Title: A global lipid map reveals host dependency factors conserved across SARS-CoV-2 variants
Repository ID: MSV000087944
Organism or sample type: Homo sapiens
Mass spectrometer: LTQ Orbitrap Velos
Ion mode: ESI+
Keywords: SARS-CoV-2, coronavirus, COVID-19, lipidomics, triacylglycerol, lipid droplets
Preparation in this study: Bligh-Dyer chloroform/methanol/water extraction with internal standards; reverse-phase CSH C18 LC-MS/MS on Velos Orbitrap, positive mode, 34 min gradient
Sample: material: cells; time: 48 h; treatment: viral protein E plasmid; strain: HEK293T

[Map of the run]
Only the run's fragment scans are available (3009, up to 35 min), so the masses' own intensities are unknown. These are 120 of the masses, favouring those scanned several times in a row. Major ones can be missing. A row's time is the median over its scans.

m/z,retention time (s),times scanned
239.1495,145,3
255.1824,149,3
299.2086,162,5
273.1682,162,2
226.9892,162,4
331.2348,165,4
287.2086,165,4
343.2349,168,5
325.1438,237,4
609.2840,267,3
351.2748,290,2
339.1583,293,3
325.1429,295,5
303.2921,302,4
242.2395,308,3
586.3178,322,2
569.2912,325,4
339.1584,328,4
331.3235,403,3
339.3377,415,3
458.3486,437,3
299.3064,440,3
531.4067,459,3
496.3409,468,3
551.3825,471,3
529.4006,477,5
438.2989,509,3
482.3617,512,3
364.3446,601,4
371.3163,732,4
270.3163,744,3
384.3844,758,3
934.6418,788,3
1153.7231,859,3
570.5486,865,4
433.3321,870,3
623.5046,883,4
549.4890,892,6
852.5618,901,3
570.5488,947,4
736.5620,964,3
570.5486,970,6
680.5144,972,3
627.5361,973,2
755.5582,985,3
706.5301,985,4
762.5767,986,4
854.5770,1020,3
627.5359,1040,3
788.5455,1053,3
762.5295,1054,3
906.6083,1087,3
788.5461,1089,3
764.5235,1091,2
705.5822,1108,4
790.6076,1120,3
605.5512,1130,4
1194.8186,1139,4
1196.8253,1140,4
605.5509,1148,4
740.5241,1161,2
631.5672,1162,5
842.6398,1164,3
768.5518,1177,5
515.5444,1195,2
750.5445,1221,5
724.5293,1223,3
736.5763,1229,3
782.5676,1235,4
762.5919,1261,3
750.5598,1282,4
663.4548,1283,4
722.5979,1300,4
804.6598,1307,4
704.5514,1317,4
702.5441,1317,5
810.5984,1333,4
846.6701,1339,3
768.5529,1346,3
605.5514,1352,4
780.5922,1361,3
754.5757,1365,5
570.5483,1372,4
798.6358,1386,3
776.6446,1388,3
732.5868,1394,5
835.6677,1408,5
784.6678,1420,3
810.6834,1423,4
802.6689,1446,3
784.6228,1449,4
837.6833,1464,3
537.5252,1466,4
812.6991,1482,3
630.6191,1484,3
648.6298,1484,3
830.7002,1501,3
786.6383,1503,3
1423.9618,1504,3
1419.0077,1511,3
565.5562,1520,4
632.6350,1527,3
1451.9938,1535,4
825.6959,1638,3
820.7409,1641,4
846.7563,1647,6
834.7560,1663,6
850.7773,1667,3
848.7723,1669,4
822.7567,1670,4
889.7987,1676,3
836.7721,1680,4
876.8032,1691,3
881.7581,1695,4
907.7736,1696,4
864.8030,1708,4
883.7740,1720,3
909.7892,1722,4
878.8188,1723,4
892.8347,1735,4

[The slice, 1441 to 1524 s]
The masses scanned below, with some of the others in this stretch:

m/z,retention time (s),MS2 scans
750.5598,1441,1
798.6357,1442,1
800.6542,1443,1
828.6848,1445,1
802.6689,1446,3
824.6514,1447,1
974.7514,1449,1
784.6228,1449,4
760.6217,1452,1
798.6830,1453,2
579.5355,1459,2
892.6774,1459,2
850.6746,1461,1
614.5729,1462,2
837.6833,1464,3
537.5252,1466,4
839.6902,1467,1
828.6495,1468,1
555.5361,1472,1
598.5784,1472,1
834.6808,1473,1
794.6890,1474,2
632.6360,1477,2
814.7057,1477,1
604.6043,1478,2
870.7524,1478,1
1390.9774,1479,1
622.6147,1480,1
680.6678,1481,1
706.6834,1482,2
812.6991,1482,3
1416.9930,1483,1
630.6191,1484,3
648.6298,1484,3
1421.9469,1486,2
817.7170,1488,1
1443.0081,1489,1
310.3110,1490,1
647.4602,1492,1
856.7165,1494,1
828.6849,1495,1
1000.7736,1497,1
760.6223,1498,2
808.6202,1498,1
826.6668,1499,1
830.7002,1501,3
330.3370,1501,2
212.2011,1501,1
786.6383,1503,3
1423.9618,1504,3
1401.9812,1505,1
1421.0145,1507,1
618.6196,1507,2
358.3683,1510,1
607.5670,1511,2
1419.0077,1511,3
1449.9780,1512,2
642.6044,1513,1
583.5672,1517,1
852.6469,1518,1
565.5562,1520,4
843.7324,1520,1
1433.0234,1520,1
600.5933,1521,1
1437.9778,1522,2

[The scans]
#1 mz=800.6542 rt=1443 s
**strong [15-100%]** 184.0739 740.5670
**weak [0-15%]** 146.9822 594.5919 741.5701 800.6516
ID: [M+H]+ of PC O-38:2, C46H90NO7P. Confidence 0.97.
Peaks:
184.0739: C5H15NO4P+
800.6516: C46H91NO7P+ (precursor)

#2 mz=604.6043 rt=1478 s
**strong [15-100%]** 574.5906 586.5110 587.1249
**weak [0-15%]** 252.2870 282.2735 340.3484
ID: Reads as inorganic or metal-containing ion. Confidence 0.80.

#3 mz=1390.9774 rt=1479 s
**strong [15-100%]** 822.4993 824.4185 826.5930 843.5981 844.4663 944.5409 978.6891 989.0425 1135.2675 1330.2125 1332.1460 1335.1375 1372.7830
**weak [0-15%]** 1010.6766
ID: Best ion formula, uncertain: C75H142NO17P2+. This scan alone may not settle the call. Some main peaks are unassigned, so the spectrum may be mixed.

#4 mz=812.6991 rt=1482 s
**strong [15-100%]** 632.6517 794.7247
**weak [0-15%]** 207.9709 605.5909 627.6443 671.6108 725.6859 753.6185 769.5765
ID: Best ion formula, uncertain: C48H94NO8+. This scan alone may not settle the call. Some main peaks are unassigned, so the spectrum may be mixed.

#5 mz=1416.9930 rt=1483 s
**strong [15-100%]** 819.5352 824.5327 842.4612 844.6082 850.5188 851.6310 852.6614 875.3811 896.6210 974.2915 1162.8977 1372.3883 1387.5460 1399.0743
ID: Best ion formula, uncertain: C77H144NO17P2+. Some main peaks are unassigned, so the spectrum may be mixed.

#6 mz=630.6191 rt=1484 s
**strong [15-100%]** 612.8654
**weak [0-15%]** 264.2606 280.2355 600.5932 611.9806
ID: Best ion formula, uncertain: C42H80NO2+. Some main peaks are unassigned, so the spectrum may be mixed.

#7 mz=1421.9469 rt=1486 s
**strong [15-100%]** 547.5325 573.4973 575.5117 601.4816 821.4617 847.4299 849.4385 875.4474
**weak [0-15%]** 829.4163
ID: Best ion formula, uncertain: C77H140NaO17P2+. This ion alone may not settle the call. Some main peaks are unassigned, so the spectrum may be mixed.

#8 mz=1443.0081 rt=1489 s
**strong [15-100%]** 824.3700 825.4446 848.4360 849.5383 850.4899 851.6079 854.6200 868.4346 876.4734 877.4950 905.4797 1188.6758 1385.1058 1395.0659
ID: Best ion formula, uncertain: C79H146NO17P2+. This scan alone may not settle the call. Some main peaks are unassigned, so the spectrum may be mixed.

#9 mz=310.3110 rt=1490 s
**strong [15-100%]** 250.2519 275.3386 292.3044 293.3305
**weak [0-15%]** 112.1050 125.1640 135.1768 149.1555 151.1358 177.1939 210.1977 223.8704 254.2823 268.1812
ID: Ion formula C20H40NO+; adduct and structure open. This scan alone may not settle the call. Some main peaks are unassigned, so the spectrum may be mixed.

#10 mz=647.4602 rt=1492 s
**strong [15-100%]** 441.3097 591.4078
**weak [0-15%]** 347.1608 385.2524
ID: Ion formula C42H64O3P+; adduct and structure open. This scan alone may not settle the call. Some main peaks are unassigned, so the spectrum may be mixed.

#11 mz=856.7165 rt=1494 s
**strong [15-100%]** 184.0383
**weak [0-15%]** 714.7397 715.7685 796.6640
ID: Best ion formula, uncertain: C50H99NO7P+. This scan alone may not settle the call. Confidence 0.72.
Peaks:
184.0383: C4H11NO5P+

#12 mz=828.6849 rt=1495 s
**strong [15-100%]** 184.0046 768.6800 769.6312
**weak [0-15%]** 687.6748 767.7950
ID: Best ion formula, uncertain: C48H95NO7P+. This scan alone may not settle the call.

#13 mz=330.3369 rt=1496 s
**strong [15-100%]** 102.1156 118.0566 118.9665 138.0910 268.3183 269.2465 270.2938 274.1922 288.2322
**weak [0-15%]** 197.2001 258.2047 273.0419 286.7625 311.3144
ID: Best ion formula, uncertain: C20H44NO2+. Some main peaks are unassigned, so the spectrum may be mixed.

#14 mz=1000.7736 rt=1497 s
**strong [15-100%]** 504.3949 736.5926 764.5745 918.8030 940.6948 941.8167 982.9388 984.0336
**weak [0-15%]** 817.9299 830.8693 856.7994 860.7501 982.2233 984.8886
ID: Best ion formula, uncertain: C60H107NO8P+. This scan alone may not settle the call.

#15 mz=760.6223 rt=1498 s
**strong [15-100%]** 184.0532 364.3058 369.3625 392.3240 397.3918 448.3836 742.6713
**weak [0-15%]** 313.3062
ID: Best ion formula, uncertain: C43H87NO7P+. This scan alone may not settle the call.

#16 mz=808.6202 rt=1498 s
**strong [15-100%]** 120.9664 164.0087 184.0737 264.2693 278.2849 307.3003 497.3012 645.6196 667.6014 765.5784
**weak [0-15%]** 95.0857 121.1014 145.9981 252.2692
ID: Best ion formula, uncertain: C45H88NNaO7P+. Confidence 0.88. Class: Glycerophospholipids. This ion alone may not settle the call.
Peaks:
95.0857: C7H11+
121.1014: C9H13+
145.9981: C2H6NNaO3P+
164.0087: C2H8NNaO4P+
252.2692: C17H34N+
264.2693: C18H34N+
278.2849: C19H36N+
307.3003: C21H39O+
497.3012: C25H47NaO6P+
645.6196: C43H81O3+
667.6014: C43H80NaO3+
765.5784: C43H83NaO7P+ (C2H5N lost)

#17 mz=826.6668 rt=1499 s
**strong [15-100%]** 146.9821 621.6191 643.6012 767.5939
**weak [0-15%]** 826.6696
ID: C46H94NNaO7P+; most likely C46H94NO7P as [M+Na]+. No structure assigned. Confidence 0.78. Class: Glycerophospholipids.
Peaks:
146.9821: C2H5NaO4P+
621.6191: C41H81O3+
643.6012: C41H80NaO3+
767.5939: C43H85NaO7P+ (C3H9N lost)
826.6696: C46H94NNaO7P+ (precursor)

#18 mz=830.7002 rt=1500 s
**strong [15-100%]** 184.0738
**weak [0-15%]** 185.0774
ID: [M+H]+ of PC O-40:1, C48H96NO7P (rule-based lipid annotation).
Peaks:
184.0738: C5H15NO4P+

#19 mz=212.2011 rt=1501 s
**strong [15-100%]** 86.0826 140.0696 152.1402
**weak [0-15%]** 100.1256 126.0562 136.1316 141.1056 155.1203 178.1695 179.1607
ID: Best ion formula, uncertain: C13H26NO+. This scan alone may not settle the call. Some main peaks are unassigned, so the spectrum may be mixed.

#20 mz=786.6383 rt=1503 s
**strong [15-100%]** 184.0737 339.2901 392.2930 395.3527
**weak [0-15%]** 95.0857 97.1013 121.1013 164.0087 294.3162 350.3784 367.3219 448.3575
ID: A weak lead: PE O-40:2, C45H88NO7P, [M+H]+. Confidence 0.62.
Peaks:
95.0857: C7H11+
97.1013: C7H13+
121.1013: C9H13+
184.0737: C5H15NO4P+
294.3162: C20H40N+
339.2901: C21H39O3+
350.3784: C24H48N+
367.3219: C23H43O3+
392.2930: C20H43NO4P+
395.3527: C25H47O3+
448.3575: C24H51NO4P+

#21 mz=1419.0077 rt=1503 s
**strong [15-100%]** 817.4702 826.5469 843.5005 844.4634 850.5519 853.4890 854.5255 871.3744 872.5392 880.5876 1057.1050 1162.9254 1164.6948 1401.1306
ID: Best ion formula, uncertain: C77H146NO17P2+. Some main peaks are unassigned, so the spectrum may be mixed.

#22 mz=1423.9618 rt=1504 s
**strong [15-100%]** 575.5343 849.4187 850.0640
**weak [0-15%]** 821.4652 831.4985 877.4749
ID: Best ion formula, uncertain: C77H142NaO17P2+. This scan alone may not settle the call. Some main peaks are unassigned, so the spectrum may be mixed.

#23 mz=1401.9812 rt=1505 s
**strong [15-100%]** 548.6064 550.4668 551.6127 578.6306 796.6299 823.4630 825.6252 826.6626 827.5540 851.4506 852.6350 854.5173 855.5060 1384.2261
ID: Best ion formula, uncertain: C77H143O17P2+. This ion alone may not settle the call. Some main peaks are unassigned, so the spectrum may be mixed.

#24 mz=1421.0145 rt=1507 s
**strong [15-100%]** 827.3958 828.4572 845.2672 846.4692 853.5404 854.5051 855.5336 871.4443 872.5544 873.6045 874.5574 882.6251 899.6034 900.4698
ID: Best ion formula, uncertain: C77H146NO17P2+. What was isolated is the M+2 isotope of that ion.

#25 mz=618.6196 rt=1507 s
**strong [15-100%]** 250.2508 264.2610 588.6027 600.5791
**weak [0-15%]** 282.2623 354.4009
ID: Best ion formula, uncertain: C41H80NO2+. This scan alone may not settle the call.

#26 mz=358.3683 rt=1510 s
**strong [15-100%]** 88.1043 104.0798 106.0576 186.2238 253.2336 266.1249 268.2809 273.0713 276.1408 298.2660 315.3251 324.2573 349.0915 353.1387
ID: Best ion formula, uncertain: C22H48NO2+.

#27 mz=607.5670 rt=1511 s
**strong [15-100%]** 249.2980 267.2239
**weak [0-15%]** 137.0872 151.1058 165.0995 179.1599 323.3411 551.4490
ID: Ion formula C39H75O4+; adduct and structure open. This scan alone may not settle the call. Some main peaks are unassigned, so the spectrum may be mixed.

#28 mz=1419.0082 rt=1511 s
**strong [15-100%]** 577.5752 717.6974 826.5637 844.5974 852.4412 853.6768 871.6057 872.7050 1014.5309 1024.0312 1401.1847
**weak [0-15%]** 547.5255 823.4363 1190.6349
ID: Best ion formula, uncertain: C77H146NO17P2+. Some main peaks are unassigned, so the spectrum may be mixed.

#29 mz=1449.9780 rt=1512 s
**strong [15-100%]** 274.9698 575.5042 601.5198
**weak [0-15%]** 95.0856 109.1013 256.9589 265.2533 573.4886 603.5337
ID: Best ion formula, uncertain: C79H144NaO17P2+. Confidence 0.64.
Peaks:
95.0856: C7H11+
109.1013: C8H13+
256.9589: C3H8NaO8P2+
265.2533: C18H33O+
274.9698: C3H10NaO9P2+

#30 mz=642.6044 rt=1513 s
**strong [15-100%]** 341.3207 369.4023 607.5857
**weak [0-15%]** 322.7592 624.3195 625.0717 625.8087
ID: Ion formula C39H80NO5+; adduct and structure open. This scan alone may not settle the call.

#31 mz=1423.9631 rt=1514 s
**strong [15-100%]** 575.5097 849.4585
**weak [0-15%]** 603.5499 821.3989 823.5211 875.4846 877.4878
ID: Best ion formula, uncertain: C77H142NaO17P2+. This scan alone may not settle the call. Some main peaks are unassigned, so the spectrum may be mixed.

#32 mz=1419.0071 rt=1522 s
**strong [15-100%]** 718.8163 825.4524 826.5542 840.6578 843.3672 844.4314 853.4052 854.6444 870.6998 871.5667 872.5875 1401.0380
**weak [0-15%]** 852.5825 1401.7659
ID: Best ion formula, uncertain: C77H146NO17P2+. This scan alone may not settle the call. Some main peaks are unassigned, so the spectrum may be mixed.

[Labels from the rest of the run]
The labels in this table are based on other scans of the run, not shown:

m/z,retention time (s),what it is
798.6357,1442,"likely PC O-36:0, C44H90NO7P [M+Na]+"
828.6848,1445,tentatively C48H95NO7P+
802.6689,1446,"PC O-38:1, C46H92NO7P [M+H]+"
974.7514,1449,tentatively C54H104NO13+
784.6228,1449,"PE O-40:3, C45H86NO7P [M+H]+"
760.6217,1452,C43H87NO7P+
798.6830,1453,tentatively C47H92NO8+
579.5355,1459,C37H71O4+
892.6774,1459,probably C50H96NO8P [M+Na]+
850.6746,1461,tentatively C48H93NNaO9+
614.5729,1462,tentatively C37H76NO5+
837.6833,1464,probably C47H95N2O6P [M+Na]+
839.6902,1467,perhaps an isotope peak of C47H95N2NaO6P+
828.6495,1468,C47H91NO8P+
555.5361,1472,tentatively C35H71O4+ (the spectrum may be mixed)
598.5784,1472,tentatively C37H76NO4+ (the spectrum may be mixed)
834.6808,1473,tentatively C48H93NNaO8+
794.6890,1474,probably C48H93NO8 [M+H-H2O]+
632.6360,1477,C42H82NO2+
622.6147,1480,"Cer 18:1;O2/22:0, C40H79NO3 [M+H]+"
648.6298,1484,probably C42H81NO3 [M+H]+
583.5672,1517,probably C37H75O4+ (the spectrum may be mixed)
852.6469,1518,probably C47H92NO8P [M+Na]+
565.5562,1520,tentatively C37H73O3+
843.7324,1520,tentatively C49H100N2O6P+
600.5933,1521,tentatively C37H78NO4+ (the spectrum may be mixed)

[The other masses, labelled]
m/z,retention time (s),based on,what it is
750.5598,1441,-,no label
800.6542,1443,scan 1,"PC O-38:2, C46H90NO7P [M+H]+"
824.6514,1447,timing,probably [M+Na]+ of the molecule that gives 802.6689 (PC O-38:1)
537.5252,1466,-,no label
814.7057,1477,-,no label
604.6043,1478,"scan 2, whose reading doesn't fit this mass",no label
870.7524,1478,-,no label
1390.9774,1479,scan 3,tentatively C75H142NO17P2+ (the spectrum may be mixed)
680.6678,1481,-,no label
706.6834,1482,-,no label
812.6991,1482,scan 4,tentatively C48H94NO8+ (the spectrum may be mixed)
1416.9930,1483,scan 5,tentatively C77H144NO17P2+ (the spectrum may be mixed)
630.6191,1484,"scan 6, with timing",probably [M+H-H2O]+ of the molecule that gives 648.6298 (C42H81NO3)
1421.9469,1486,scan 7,tentatively C77H140NaO17P2+ (the spectrum may be mixed)
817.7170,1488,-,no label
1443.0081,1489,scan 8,tentatively C79H146NO17P2+ (the spectrum may be mixed)
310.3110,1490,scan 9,probably C20H40NO+ (the spectrum may be mixed)
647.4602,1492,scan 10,probably C42H64O3P+ (the spectrum may be mixed)
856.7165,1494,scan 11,tentatively C50H99NO7P+
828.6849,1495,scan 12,tentatively C48H95NO7P+
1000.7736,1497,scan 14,tentatively C60H107NO8P+
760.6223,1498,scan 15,tentatively C43H87NO7P+
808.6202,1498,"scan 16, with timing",probably [M+Na]+ of the molecule that gives 786.6383 (tentatively PE O-40:2)
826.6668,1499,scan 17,probably C46H94NO7P [M+Na]+
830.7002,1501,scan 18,"PC O-40:1, C48H96NO7P [M+H]+"
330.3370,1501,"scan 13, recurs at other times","tentatively C20H44NO2+ (the spectrum may be mixed) (perhaps background, or a peak's tail)"
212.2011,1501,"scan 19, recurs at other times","tentatively C13H26NO+ (the spectrum may be mixed) (perhaps background, or a peak's tail)"
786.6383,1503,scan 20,"tentatively PE O-40:2, C45H88NO7P [M+H]+"
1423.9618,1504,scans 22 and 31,tentatively C77H142NaO17P2+ (the spectrum may be mixed)
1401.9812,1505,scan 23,tentatively C77H143O17P2+ (the spectrum may be mixed)
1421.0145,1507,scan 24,perhaps an isotope peak of C77H146NO17P2+
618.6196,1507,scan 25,tentatively C41H80NO2+
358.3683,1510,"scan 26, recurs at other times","tentatively C22H48NO2+ (perhaps background, or a peak's tail)"
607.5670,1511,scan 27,probably C39H75O4+ (the spectrum may be mixed)
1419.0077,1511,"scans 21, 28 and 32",tentatively C77H146NO17P2+ (the spectrum may be mixed)
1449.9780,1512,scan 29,tentatively C79H144NaO17P2+
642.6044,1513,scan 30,probably C39H80NO5+
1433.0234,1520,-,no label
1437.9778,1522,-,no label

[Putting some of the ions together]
- At 1446 s, 2 masses probably come from one molecule, PC O-38:1 (C46H92NO7P): 802.6689 [M+H]+ and 824.6514 [M+Na]+.
- At 1484 s, 2 masses probably come from one molecule, C42H81NO3: 648.6298 [M+H]+ and 630.6191 [M+H-H2O]+.
- At 1503 s, 2 masses probably come from one molecule, tentatively PE O-40:2 (C45H88NO7P): 786.6383 [M+H]+ and 808.6202 [M+Na]+.